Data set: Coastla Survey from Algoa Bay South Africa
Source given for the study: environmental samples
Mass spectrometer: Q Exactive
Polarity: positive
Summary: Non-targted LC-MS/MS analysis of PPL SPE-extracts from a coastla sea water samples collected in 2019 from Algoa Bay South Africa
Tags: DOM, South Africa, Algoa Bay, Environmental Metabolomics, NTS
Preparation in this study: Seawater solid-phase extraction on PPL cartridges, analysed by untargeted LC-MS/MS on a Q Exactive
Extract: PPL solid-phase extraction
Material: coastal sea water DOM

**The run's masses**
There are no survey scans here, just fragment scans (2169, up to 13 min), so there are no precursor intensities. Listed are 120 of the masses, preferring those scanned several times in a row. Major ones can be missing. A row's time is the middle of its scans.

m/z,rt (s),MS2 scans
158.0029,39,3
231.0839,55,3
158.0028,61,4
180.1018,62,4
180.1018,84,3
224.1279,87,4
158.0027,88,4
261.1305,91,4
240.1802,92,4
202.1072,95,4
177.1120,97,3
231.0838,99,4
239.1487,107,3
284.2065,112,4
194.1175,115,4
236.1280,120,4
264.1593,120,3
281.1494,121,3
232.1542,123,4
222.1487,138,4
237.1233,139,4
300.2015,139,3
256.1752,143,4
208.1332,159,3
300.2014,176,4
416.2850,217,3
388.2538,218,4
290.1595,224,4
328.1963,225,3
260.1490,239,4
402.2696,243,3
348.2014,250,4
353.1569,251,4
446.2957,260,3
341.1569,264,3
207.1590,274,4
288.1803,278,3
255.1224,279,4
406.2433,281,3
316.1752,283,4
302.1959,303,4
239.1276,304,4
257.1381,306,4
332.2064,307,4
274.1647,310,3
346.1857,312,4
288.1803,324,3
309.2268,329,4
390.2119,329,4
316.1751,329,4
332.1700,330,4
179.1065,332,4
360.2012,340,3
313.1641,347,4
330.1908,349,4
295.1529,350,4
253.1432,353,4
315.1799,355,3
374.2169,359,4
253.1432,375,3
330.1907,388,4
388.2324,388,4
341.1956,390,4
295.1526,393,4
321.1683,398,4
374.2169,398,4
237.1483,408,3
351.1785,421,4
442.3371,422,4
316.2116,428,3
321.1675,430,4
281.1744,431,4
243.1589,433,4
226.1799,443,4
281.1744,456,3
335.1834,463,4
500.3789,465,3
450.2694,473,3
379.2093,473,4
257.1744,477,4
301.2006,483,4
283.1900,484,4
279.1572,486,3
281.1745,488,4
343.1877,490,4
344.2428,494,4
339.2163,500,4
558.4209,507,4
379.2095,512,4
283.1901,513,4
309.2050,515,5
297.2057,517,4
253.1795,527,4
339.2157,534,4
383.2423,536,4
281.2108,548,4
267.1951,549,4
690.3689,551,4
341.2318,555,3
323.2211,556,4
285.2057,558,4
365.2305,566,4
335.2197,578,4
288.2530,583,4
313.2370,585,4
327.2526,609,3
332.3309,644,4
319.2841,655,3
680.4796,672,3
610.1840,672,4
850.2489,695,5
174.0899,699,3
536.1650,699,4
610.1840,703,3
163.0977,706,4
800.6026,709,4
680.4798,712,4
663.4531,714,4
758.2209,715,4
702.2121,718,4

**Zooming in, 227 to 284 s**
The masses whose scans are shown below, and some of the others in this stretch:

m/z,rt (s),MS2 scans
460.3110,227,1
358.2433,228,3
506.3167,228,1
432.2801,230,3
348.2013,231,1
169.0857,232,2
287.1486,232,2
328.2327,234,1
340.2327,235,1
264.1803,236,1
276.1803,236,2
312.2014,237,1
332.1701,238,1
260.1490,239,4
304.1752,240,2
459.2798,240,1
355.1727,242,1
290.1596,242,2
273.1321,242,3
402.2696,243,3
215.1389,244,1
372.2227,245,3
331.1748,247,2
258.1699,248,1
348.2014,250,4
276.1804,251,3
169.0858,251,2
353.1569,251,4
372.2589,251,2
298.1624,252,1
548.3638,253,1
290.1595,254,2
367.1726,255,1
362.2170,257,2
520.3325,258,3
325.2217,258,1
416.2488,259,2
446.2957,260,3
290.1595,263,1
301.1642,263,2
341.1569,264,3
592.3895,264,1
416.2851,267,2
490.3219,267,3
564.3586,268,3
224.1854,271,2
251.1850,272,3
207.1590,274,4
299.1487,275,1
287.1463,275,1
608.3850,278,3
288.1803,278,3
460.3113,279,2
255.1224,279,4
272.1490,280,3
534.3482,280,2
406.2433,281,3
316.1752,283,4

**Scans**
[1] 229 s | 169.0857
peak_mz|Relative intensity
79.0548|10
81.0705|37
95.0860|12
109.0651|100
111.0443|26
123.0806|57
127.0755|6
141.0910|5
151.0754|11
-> Level 3: related to the [M+H-H2O]+ ion of 3-hydroxy-4,6-nonadienoic acid, CCC=CC=CC(O)CC(=O)O, with +O (+15.9949 Da). That gives C9H13O3+. The formula is firmer than the structure.
Peak assignments: m/z 151.0754 C9H11O2+ (loss of H2O); m/z 127.0755 C7H11O2+ (loss of C2H2O); m/z 111.0443 C6H7O2+ (loss of C3H6O); m/z 109.0651 C7H9O+ (loss of C2H4O2); m/z 81.0705 C6H9+ (loss of C3H4O3); m/z 79.0548 C6H7+ (loss of C3H6O3)

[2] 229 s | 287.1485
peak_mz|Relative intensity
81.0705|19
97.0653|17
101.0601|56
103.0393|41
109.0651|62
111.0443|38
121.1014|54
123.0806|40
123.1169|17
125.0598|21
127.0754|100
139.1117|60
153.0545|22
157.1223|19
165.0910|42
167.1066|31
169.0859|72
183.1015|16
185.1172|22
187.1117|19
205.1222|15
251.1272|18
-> Composition C14H23O6+; not identified further. (p = 0.93).
Peak assignments: m/z 205.1222 C13H17O2+; m/z 187.1117 C13H15O+; m/z 185.1172 C10H17O3+; m/z 183.1015 C10H15O3+; m/z 169.0859 C9H13O3+; m/z 167.1066 C10H15O2+; m/z 165.0910 C10H13O2+; m/z 157.1223 C9H17O2+; m/z 153.0545 C8H9O3+; m/z 139.1117 C9H15O+; m/z 127.0754 C7H11O2+; m/z 125.0598 C7H9O2+; m/z 123.1169 C9H15+; m/z 111.0443 C6H7O2+; m/z 109.0651 C7H9O+; m/z 103.0393 C4H7O3+; m/z 101.0601 C5H9O2+; m/z 97.0653 C6H9O+; m/z 81.0705 C6H9+

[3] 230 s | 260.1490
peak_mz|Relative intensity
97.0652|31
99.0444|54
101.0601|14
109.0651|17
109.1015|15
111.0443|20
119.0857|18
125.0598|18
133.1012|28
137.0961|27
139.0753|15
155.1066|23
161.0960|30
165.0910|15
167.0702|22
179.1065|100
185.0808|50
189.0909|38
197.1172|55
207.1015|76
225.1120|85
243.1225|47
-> Composition C12H22NO5+; not identified further. (p = 1.00).
Peak assignments: m/z 243.1225 C12H19O5+ (loss of NH3); m/z 225.1120 C12H17O4+ (loss of H2O + NH3); m/z 207.1015 C12H15O3+ (loss of 2 H2O + NH3); m/z 197.1172 C11H17O3+ (loss of CH5NO2); m/z 189.0909 C12H13O2+; m/z 185.0808 C9H13O4+ (loss of C3H9NO); m/z 179.1065 C11H15O2+; m/z 167.0702 C9H11O3+; m/z 165.0910 C10H13O2+; m/z 161.0960 C11H13O+; m/z 155.1066 C9H15O2+; m/z 139.0753 C8H11O2+; m/z 133.1012 C10H13+; m/z 125.0598 C7H9O2+; m/z 119.0857 C9H11+; m/z 111.0443 C6H7O2+; m/z 109.1015 C8H13+; m/z 109.0651 C7H9O+; m/z 101.0601 C5H9O2+; m/z 99.0444 C5H7O2+; m/z 97.0652 C6H9O+

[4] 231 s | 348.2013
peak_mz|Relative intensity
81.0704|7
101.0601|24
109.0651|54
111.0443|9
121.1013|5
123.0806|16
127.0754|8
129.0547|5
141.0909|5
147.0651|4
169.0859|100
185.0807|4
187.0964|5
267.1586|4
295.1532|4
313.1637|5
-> Ion C16H30NO7+, likely [M+NH4]+ of C16H26O7; structure open. (p = 0.97).
Peak assignments: m/z 267.1586 C15H23O4+; m/z 187.0964 C9H15O4+; m/z 185.0807 C9H13O4+; m/z 169.0859 C9H13O3+; m/z 147.0651 C6H11O4+; m/z 141.0909 C8H13O2+; m/z 129.0547 C6H9O3+; m/z 127.0754 C7H11O2+; m/z 111.0443 C6H7O2+; m/z 109.0651 C7H9O+; m/z 101.0601 C5H9O2+; m/z 81.0704 C6H9+

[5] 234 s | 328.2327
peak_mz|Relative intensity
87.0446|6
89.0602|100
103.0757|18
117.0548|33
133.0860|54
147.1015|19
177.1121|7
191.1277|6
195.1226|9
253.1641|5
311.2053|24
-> Ion C14H34NO7+, likely [M+NH4]+ of C14H30O7; structure open. (p = 0.99). Likely class: Organooxygen compounds.
Peak assignments: m/z 253.1641 C11H25O6+ (loss of C3H9NO); m/z 195.1226 C8H19O5+; m/z 177.1121 C8H17O4+; m/z 147.1015 C7H15O3+; m/z 133.0860 C6H13O3+; m/z 117.0548 C5H9O3+; m/z 103.0757 C5H11O2+; m/z 89.0602 C4H9O2+; m/z 87.0446 C4H7O2+
Structure candidates for C14H30O7 [M+NH4]+, most likely first: OCCCOCCOCCOCCOCCOCCCO (0.10); OCCCOCCCOCCOCCOCCOCCO (in silico) (0.05); CC(O)COC(C)COCCOCCOCCOCCO (in silico) (0.04); not listed (0.81)

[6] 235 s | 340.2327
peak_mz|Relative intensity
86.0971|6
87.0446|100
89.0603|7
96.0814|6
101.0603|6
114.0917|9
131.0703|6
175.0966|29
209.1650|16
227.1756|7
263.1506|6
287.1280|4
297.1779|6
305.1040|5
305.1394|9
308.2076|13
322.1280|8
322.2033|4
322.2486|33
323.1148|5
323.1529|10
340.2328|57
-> Composition C15H34NO7+; not identified further. Another ion of the same compound would help confirm this. (p = 0.96).
Peak assignments: m/z 340.2328 C15H34NO7+ (precursor); m/z 308.2076 C14H30NO6+ (loss of CH4O); m/z 175.0966 C8H15O4+; m/z 131.0703 C6H11O3+; m/z 114.0917 C6H12NO+; m/z 101.0603 C5H9O2+; m/z 96.0814 C6H10N+; m/z 89.0603 C4H9O2+; m/z 87.0446 C4H7O2+; m/z 86.0971 C5H12N+

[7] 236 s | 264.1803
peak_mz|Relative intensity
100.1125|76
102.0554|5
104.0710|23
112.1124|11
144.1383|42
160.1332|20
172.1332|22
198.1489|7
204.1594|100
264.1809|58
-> Composition C12H26NO5+; not identified further. (p = 0.96). Likely class: Carboxylic acids and derivatives.
Peak assignments: m/z 264.1809 C12H26NO5+ (precursor); m/z 204.1594 C10H22NO3+ (loss of C2H4O2); m/z 198.1489 C11H20NO2+; m/z 172.1332 C9H18NO2+ (loss of C3H8O3); m/z 160.1332 C8H18NO2+; m/z 144.1383 C8H18NO+; m/z 112.1124 C7H14N+; m/z 104.0710 C4H10NO2+; m/z 102.0554 C4H8NO2+; m/z 100.1125 C6H14N+

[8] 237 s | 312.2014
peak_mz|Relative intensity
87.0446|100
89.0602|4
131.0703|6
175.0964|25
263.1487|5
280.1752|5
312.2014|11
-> Ion C13H30NO7+, likely [M+NH4]+ of C13H26O7; structure open. (p = 0.99). Likely class: Organooxygen compounds.
Peak assignments: m/z 312.2014 C13H30NO7+ (precursor); m/z 280.1752 C12H26NO6+ (loss of CH4O); m/z 263.1487 C12H23O6+; m/z 131.0703 C6H11O3+; m/z 89.0602 C4H9O2+; m/z 87.0446 C4H7O2+
Structure candidates for C13H26O7 [M+NH4]+, most likely first: COCCOCCOCCOCCOCCOC(C)=O (0.18); 2-methoxy-1,4,7,10,13,16-hexaoxacyclooctadecane, COC1COCCOCCOCCOCCOCCO1 (0.07); COCCOCCOCCOCCOCCOCC=O (0.03); not listed (0.72)

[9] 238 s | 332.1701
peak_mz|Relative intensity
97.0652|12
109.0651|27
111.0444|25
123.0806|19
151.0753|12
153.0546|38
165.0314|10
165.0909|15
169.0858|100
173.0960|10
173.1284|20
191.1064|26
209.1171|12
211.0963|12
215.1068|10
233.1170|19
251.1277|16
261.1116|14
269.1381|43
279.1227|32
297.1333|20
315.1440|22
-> Ion C15H26NO7+, likely [M+NH4]+ of C15H22O7; structure open. (p = 0.97).
Peak assignments: m/z 315.1440 C15H23O7+ (loss of NH3); m/z 297.1333 C15H21O6+ (loss of H2O + NH3); m/z 279.1227 C15H19O5+ (loss of 2 H2O + NH3); m/z 269.1381 C14H21O5+ (loss of CH5NO2); m/z 261.1116 C15H17O4+; m/z 251.1277 C14H19O4+; m/z 233.1170 C14H17O3+; m/z 215.1068 C14H15O2+; m/z 211.0963 C11H15O4+; m/z 209.1171 C12H17O3+; m/z 191.1064 C12H15O2+; m/z 173.0960 C12H13O+; m/z 169.0858 C9H13O3+; m/z 165.0909 C10H13O2+; m/z 153.0546 C8H9O3+; m/z 151.0753 C9H11O2+; m/z 111.0444 C6H7O2+; m/z 109.0651 C7H9O+; m/z 97.0652 C6H9O+

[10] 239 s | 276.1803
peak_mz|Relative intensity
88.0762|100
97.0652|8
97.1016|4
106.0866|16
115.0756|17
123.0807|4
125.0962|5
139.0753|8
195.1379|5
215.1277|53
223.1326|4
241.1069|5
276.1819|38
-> Ion C13H26NO5+, likely [M+H]+ of C13H25NO5; structure open. (p = 0.95).
Peak assignments: m/z 276.1819 C13H26NO5+ (precursor); m/z 223.1326 C13H19O3+ (loss of 2 H2O + NH3); m/z 215.1277 C11H19O4+ (loss of C2H7NO); m/z 195.1379 C12H19O2+; m/z 139.0753 C8H11O2+; m/z 125.0962 C8H13O+; m/z 115.0756 C6H11O2+; m/z 106.0866 C4H12NO2+; m/z 97.1016 C7H13+; m/z 97.0652 C6H9O+; m/z 88.0762 C4H10NO+
Structure candidates for C13H25NO5 [M+H]+, most likely first: O=C(O)CCCCCCCC(=O)OCCNCCO (in silico) (0.20); not listed (0.80)

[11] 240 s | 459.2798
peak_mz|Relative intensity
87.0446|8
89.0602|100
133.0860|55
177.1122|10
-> Composition C20H43O11+; not identified further. (p = 0.99). Likely class: Organooxygen compounds.
Peak assignments: m/z 177.1122 C8H17O4+; m/z 133.0860 C6H13O3+; m/z 89.0602 C4H9O2+; m/z 87.0446 C4H7O2+

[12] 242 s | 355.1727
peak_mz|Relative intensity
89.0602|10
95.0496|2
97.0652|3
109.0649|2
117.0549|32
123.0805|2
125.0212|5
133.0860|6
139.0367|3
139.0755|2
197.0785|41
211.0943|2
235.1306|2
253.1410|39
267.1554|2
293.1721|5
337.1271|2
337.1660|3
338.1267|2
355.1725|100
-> Ion C16H28NaO7+, likely [M+Na]+ of C16H28O7; structure open. (p = 0.97).
Peak assignments: m/z 355.1725 C16H28NaO7+ (precursor); m/z 293.1721 C15H26NaO4+ (loss of CH2O3); m/z 253.1410 C12H22NaO4+; m/z 235.1306 C12H20NaO3+; m/z 211.0943 C9H16NaO4+; m/z 197.0785 C8H14NaO4+; m/z 139.0755 C8H11O2+; m/z 139.0367 C5H8NaO3+; m/z 133.0860 C6H13O3+; m/z 125.0212 C4H6NaO3+; m/z 117.0549 C5H9O3+; m/z 109.0649 C7H9O+; m/z 97.0652 C6H9O+; m/z 95.0496 C6H7O+; m/z 89.0602 C4H9O2+

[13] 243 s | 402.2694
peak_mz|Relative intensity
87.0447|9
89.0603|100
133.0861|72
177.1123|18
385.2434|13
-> Ion C17H40NO9+, likely [M+NH4]+ of C17H36O9; structure open. (p = 0.98). Likely class: Organooxygen compounds.
Peak assignments: m/z 385.2434 C17H37O9+ (loss of NH3); m/z 177.1123 C8H17O4+; m/z 133.0861 C6H13O3+; m/z 89.0603 C4H9O2+; m/z 87.0447 C4H7O2+

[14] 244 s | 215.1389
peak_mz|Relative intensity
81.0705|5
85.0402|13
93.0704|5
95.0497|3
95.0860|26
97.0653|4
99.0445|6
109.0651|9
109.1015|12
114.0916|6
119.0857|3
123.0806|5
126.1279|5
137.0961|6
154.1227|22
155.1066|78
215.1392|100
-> Ion formula probably C10H19N2O3+. (p = 0.83).
Peak assignments: m/z 215.1392 C10H19N2O3+ (precursor); m/z 155.1066 C9H15O2+ (loss of CH4N2O); m/z 154.1227 C9H16NO+ (loss of CH3NO2); m/z 126.1279 C8H16N+ (loss of C2H3NO3); m/z 119.0857 C9H11+; m/z 114.0916 C6H12NO+; m/z 109.1015 C8H13+; m/z 109.0651 C7H9O+; m/z 99.0445 C5H7O2+; m/z 97.0653 C6H9O+; m/z 95.0860 C7H11+; m/z 95.0497 C6H7O+; m/z 93.0704 C7H9+; m/z 85.0402 C3H5N2O+; m/z 81.0705 C6H9+

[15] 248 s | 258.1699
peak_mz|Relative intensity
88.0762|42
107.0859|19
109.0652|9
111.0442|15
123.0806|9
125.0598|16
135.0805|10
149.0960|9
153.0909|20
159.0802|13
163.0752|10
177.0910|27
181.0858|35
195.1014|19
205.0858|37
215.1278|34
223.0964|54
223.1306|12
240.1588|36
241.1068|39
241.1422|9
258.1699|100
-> Composition C13H24NO4+; not identified further. Another ion of the same compound would help confirm this. (p = 0.97).
Peak assignments: m/z 258.1699 C13H24NO4+ (precursor); m/z 215.1278 C11H19O4+ (loss of C2H5N); m/z 195.1014 C11H15O3+; m/z 181.0858 C10H13O3+; m/z 177.0910 C11H13O2+; m/z 163.0752 C10H11O2+; m/z 159.0802 C11H11O+; m/z 153.0909 C9H13O2+; m/z 149.0960 C10H13O+; m/z 135.0805 C9H11O+; m/z 125.0598 C7H9O2+; m/z 111.0442 C6H7O2+; m/z 109.0652 C7H9O+; m/z 107.0859 C8H11+; m/z 88.0762 C4H10NO+

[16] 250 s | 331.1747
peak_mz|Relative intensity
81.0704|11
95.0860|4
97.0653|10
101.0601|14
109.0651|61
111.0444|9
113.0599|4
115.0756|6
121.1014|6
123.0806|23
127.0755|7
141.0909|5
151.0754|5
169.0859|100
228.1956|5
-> Ion formula probably C16H27O7+. (p = 0.82).
Peak assignments: m/z 169.0859 C9H13O3+; m/z 151.0754 C9H11O2+; m/z 141.0909 C8H13O2+; m/z 127.0755 C7H11O2+; m/z 115.0756 C6H11O2+; m/z 113.0599 C6H9O2+; m/z 111.0444 C6H7O2+; m/z 109.0651 C7H9O+; m/z 101.0601 C5H9O2+; m/z 97.0653 C6H9O+; m/z 95.0860 C7H11+; m/z 81.0704 C6H9+

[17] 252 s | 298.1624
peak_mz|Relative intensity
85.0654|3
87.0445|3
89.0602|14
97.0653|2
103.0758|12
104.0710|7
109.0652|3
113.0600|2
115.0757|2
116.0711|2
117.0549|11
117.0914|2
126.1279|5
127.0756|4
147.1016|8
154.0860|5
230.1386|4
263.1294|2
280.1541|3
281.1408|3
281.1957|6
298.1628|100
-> Ion C13H25NNaO5+, likely [M+Na]+ of C13H25NO5; structure open. Another ion of the same compound would help confirm this. (p = 0.93).
Peak assignments: m/z 298.1628 C13H25NNaO5+ (precursor); m/z 230.1386 C11H20NO4+ (loss of C2H5NaO); m/z 154.0860 C8H12NO2+; m/z 147.1016 C7H15O3+; m/z 127.0756 C7H11O2+; m/z 126.1279 C8H16N+; m/z 117.0914 C6H13O2+; m/z 117.0549 C5H9O3+; m/z 116.0711 C5H10NO2+; m/z 115.0757 C6H11O2+; m/z 113.0600 C6H9O2+; m/z 109.0652 C7H9O+; m/z 104.0710 C4H10NO2+; m/z 103.0758 C5H11O2+; m/z 97.0653 C6H9O+; m/z 89.0602 C4H9O2+; m/z 87.0445 C4H7O2+; m/z 85.0654 C5H9O+

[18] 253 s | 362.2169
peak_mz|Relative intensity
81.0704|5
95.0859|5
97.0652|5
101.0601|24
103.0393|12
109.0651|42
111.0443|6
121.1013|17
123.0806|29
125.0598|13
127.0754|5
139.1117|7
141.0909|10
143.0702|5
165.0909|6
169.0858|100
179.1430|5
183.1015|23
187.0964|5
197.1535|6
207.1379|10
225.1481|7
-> Ion C17H32NO7+, likely [M+NH4]+ of C17H28O7; structure open. (p = 0.77).
Peak assignments: m/z 225.1481 C13H21O3+; m/z 197.1535 C12H21O2+; m/z 187.0964 C9H15O4+; m/z 183.1015 C10H15O3+; m/z 179.1430 C12H19O+; m/z 169.0858 C9H13O3+; m/z 165.0909 C10H13O2+; m/z 143.0702 C7H11O3+; m/z 141.0909 C8H13O2+; m/z 139.1117 C9H15O+; m/z 127.0754 C7H11O2+; m/z 125.0598 C7H9O2+; m/z 111.0443 C6H7O2+; m/z 109.0651 C7H9O+; m/z 103.0393 C4H7O3+; m/z 101.0601 C5H9O2+; m/z 97.0652 C6H9O+; m/z 95.0859 C7H11+; m/z 81.0704 C6H9+

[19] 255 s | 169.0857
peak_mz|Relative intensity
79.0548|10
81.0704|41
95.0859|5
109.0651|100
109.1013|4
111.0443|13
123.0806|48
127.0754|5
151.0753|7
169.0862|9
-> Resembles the [M+H-H2O]+ spectrum of Vanylglycol (COc1cc(C(O)CO)ccc1O, m/z 167.0703); the precursor differs by +H2. Ion formula C9H13O3+. The formula is firmer than the structure.
Peak assignments: m/z 169.0862 C9H13O3+ (precursor); m/z 151.0753 C9H11O2+ (loss of H2O); m/z 127.0754 C7H11O2+ (loss of C2H2O); m/z 111.0443 C6H7O2+ (loss of C3H6O); m/z 109.0651 C7H9O+ (loss of C2H4O2); m/z 81.0704 C6H9+ (loss of C3H4O3); m/z 79.0548 C6H7+ (loss of C3H6O3)

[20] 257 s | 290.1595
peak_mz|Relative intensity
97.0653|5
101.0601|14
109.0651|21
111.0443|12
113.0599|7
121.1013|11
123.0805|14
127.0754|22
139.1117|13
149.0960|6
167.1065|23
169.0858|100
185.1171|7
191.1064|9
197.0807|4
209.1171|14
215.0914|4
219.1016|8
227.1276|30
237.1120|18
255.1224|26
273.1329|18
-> Composition C13H24NO6+; not identified further. (p = 1.00).
Peak assignments: m/z 273.1329 C13H21O6+ (loss of NH3); m/z 255.1224 C13H19O5+ (loss of H2O + NH3); m/z 237.1120 C13H17O4+ (loss of 2 H2O + NH3); m/z 227.1276 C12H19O4+ (loss of CH5NO2); m/z 219.1016 C13H15O3+; m/z 215.0914 C10H15O5+ (loss of C3H9NO); m/z 209.1171 C12H17O3+; m/z 197.0807 C10H13O4+; m/z 191.1064 C12H15O2+; m/z 185.1171 C10H17O3+; m/z 169.0858 C9H13O3+; m/z 167.1065 C10H15O2+; m/z 149.0960 C10H13O+; m/z 139.1117 C9H15O+; m/z 127.0754 C7H11O2+; m/z 113.0599 C6H9O2+; m/z 111.0443 C6H7O2+; m/z 109.0651 C7H9O+; m/z 101.0601 C5H9O2+; m/z 97.0653 C6H9O+

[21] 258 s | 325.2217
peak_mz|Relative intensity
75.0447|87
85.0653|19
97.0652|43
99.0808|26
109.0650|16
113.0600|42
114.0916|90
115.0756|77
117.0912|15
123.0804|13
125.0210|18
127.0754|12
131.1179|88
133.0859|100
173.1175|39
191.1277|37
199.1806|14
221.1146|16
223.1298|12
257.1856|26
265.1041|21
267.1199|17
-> Ion C15H33O7+, likely [M+H]+ of C15H32O7; structure open. (p = 0.92).
Peak assignments: m/z 191.1277 C9H19O4+; m/z 173.1175 C9H17O3+; m/z 133.0859 C6H13O3+; m/z 127.0754 C7H11O2+; m/z 117.0912 C6H13O2+; m/z 115.0756 C6H11O2+; m/z 113.0600 C6H9O2+; m/z 109.0650 C7H9O+; m/z 99.0808 C6H11O+; m/z 97.0652 C6H9O+; m/z 85.0653 C5H9O+; m/z 75.0447 C3H7O2+
Structure candidates for C15H32O7 [M+H]+, most likely first: CC(O)COCC(COCC(C)OCC(C)O)OCC(C)O (0.10); not listed (0.90)

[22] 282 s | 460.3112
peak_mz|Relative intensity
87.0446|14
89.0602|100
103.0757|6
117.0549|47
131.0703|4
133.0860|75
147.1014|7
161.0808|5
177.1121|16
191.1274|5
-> Ion C20H46NO10+, likely [M+NH4]+ of C20H42O10; structure open. (p = 0.83). Likely class: Organooxygen compounds.
Peak assignments: m/z 191.1274 C9H19O4+; m/z 177.1121 C8H17O4+; m/z 161.0808 C7H13O4+; m/z 147.1014 C7H15O3+; m/z 133.0860 C6H13O3+; m/z 131.0703 C6H11O3+; m/z 117.0549 C5H9O3+; m/z 103.0757 C5H11O2+; m/z 89.0602 C4H9O2+; m/z 87.0446 C4H7O2+

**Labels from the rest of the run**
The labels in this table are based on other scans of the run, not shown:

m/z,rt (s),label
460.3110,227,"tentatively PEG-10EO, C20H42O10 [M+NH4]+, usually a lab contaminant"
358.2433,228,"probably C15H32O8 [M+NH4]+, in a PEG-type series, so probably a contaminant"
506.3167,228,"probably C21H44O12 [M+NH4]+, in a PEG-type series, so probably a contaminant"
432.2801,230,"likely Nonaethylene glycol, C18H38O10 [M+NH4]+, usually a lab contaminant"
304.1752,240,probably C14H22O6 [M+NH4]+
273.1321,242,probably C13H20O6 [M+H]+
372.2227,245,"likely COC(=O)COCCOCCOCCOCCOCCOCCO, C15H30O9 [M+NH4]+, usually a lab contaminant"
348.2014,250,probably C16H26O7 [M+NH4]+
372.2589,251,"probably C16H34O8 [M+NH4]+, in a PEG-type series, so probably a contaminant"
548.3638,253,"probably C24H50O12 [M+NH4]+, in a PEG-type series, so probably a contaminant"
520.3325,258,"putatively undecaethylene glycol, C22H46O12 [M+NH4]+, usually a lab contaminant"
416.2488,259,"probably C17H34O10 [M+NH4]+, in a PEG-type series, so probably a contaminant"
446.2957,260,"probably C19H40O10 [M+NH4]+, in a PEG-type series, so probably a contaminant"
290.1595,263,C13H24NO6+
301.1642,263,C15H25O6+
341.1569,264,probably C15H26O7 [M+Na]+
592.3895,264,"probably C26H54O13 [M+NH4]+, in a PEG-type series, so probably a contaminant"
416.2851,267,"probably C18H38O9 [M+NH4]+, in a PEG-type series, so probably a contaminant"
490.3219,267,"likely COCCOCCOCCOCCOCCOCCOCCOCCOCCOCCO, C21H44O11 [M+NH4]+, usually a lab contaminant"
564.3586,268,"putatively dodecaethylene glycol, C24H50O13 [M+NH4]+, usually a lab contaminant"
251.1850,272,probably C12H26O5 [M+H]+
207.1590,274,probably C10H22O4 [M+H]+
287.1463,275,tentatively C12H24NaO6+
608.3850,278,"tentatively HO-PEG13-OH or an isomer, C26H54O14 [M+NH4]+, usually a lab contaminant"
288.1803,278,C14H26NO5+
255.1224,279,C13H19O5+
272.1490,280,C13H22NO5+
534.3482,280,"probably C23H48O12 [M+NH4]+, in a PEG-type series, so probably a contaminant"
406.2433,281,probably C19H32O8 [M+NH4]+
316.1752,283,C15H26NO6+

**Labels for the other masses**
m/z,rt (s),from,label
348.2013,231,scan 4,probably C16H26O7 [M+NH4]+
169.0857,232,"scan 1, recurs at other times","C9H13O3+ (perhaps background, or a peak's tail)"
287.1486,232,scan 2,C14H23O6+
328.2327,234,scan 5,"probably C14H30O7 [M+NH4]+, in a PEG-type series, so probably a contaminant"
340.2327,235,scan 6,probably C15H34NO7+
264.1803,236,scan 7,C12H26NO5+
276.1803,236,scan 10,probably C13H25NO5 [M+H]+
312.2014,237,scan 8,probably C13H26O7 [M+NH4]+
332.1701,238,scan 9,probably C15H22O7 [M+NH4]+
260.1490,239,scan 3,C12H22NO5+
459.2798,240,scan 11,"C20H43O11+, in a PEG-type series, so probably a contaminant"
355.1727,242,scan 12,probably C16H28O7 [M+Na]+
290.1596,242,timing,probably [M+NH4]+ of the molecule that gives 273.1321 (C13H20O6)
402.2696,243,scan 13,"probably C17H36O9 [M+NH4]+, in a PEG-type series, so probably a contaminant"
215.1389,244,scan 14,tentatively C10H19N2O3+
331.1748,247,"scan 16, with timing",probably [M+H]+ of the molecule that gives 348.2014 (C16H26O7)
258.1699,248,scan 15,probably C13H24NO4+
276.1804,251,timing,probably [M+H]+ of the molecule that gives 298.1624 (C13H25NO5)
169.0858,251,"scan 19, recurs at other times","C9H13O3+ (perhaps background, or a peak's tail)"
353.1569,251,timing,probably [M+Na]+ of the molecule that gives 348.2014 (C16H26O7)
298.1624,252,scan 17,probably C13H25NO5 [M+Na]+
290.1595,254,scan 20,C13H24NO6+
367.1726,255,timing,probably [M+Na]+ of the molecule that gives 362.2170 (C17H28O7)
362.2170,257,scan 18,probably C17H28O7 [M+NH4]+
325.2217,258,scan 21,probably C15H32O7 [M+H]+
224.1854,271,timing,probably [M+NH4]+ of the molecule that gives 207.1590 (C10H22O4)
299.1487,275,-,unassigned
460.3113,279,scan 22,"probably C20H42O10 [M+NH4]+, in a PEG-type series, so probably a contaminant"

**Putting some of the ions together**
- At 242 s, 2 masses probably come from one molecule, C13H20O6: 273.1321 [M+H]+ and 290.1596 [M+NH4]+.
- At 250 s, 3 masses probably come from one molecule, C16H26O7: 348.2014 [M+NH4]+, 331.1748 [M+H]+ and 353.1569 [M+Na]+.
- At 252 s, 2 masses probably come from one molecule, C13H25NO5: 298.1624 [M+Na]+ and 276.1804 [M+H]+.
- At 257 s, 2 masses probably come from one molecule, C17H28O7: 362.2170 [M+NH4]+ and 367.1726 [M+Na]+.
- At 274 s, 2 masses probably come from one molecule, C10H22O4: 207.1590 [M+H]+ and 224.1854 [M+NH4]+.